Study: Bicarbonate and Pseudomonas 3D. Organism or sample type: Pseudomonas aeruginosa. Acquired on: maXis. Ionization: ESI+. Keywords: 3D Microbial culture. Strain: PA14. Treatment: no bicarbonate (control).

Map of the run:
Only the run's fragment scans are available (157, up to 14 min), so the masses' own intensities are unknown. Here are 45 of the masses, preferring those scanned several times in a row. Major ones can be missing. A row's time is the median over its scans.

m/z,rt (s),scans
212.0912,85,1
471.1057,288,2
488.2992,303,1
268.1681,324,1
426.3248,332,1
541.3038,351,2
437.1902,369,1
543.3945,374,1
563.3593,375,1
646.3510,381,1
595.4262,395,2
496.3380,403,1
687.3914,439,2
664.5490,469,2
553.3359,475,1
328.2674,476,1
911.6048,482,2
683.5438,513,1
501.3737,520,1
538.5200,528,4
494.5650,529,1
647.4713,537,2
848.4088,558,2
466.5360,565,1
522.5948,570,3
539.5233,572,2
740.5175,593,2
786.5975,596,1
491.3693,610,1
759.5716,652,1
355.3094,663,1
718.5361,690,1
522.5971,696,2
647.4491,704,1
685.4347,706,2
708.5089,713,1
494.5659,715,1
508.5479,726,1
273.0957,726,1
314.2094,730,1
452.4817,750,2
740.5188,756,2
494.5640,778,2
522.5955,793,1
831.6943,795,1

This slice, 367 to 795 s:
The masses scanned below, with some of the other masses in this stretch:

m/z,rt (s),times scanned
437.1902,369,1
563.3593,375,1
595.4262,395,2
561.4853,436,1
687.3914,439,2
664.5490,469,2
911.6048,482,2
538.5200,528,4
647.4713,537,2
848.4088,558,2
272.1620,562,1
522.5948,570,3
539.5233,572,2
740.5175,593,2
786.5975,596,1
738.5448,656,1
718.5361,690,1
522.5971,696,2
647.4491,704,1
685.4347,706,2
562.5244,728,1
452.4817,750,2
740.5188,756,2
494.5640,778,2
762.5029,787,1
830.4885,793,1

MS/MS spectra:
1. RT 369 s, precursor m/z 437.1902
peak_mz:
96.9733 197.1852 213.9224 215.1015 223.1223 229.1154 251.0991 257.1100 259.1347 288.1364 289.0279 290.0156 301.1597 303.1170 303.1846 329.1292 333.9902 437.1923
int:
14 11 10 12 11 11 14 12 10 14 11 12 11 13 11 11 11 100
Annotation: Best ion formula, uncertain: C24H30NaO6+. This scan alone may not settle the call. Much of the strong signal is not assigned to this ion.

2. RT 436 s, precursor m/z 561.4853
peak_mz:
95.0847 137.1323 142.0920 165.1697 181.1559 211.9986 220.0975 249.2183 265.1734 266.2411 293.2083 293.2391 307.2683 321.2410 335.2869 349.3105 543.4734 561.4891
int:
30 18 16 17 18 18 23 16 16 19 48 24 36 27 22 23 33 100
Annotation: Best ion formula, uncertain: C36H65O4+. This scan alone may not settle the call. Much of the strong signal is not assigned to this ion.

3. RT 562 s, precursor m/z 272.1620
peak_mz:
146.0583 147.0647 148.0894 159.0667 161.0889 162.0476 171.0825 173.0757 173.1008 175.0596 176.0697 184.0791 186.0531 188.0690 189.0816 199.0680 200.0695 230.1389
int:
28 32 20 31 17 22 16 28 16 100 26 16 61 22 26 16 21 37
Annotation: Not annotated.

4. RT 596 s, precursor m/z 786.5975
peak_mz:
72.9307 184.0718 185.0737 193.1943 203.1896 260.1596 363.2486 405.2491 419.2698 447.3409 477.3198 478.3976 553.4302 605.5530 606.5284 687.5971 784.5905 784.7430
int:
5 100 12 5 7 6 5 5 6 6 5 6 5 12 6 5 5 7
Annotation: Lipid: PC 36:2 (C44H84NO8P, [M+H]+).
Peaks: 184.0718 = C5H15NO4P+; 193.1943 = C14H25+; 478.3976 = C26H57NO4P+

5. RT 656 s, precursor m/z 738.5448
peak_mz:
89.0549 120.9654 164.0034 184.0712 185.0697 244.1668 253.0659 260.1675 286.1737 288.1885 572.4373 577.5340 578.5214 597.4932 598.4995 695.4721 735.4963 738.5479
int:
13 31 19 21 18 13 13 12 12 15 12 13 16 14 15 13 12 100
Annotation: [M+H]+ of PC O-34:5, C42H76NO7P (rule-based lipid annotation).
Peaks: 572.4373 = C36H61O3P+•; 738.5479 = precursor

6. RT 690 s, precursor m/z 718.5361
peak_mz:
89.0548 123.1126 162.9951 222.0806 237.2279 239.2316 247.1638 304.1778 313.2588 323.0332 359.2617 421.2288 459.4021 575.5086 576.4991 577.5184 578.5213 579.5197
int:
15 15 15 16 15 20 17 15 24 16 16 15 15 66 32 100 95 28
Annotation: Fragments are those of a phosphatidylethanolamine. Mass fits PE 34:1, C39H76NO8P, as [M+H]+. Sum composition; the individual chains are not resolved.
Peaks: 359.2617 = C26H33N+•; 459.4021 = C27H55O5+; 576.4991 = C36H66NO4+; 577.5184 = C37H69O4+ (loss of C2H8NO4P)

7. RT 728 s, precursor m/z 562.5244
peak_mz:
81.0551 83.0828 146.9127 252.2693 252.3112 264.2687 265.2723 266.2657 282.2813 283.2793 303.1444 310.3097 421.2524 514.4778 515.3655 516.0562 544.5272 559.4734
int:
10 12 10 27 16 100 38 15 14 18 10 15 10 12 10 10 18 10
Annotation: Best ion formula, uncertain: C36H68NO3+. This scan alone may not settle the call.

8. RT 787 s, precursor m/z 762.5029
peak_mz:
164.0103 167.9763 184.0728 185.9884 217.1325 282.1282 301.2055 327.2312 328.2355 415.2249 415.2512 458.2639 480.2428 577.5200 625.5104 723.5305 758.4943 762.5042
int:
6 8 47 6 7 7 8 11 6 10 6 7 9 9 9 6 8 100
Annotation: Level 4: C43H73NO8P+.
Peaks: 164.0103 = C4H7NO4P+; 184.0728 = C5H15NO4P+; 282.1282 = C21H16N+; 458.2639 = C23H41NO6P+; 577.5200 = C37H69O4+ (loss of C6H4NO4P); 762.5042 = precursor

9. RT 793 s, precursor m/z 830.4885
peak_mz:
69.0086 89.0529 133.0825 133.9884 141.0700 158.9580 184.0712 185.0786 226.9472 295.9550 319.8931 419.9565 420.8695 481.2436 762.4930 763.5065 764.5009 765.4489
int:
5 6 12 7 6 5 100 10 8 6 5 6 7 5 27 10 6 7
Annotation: Fragments with one fitting formula: 141.0700 C11H9+, 69.0086 C2HN2O+.

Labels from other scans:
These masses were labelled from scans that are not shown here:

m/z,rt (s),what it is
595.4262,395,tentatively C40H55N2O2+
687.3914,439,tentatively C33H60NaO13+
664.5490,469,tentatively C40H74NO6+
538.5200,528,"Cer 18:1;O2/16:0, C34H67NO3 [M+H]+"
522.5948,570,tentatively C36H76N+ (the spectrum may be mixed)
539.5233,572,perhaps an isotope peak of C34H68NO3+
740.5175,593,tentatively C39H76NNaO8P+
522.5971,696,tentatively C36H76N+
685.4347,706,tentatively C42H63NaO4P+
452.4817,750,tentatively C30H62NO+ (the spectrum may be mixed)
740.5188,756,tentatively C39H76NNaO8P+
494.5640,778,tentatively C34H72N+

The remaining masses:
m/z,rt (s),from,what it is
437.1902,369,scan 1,tentatively C24H30NaO6+ (the spectrum may be mixed)
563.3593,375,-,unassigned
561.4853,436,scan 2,tentatively C36H65O4+ (the spectrum may be mixed)
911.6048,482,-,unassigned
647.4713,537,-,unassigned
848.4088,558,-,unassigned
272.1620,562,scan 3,unassigned
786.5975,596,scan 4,"PC 36:2, C44H84NO8P [M+H]+"
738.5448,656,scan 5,"PC O-34:5, C42H76NO7P [M+H]+"
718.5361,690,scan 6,"PE 34:1, C39H76NO8P [M+H]+"
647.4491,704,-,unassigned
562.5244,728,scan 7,tentatively C36H68NO3+
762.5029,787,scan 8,C43H73NO8P+
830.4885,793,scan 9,unassigned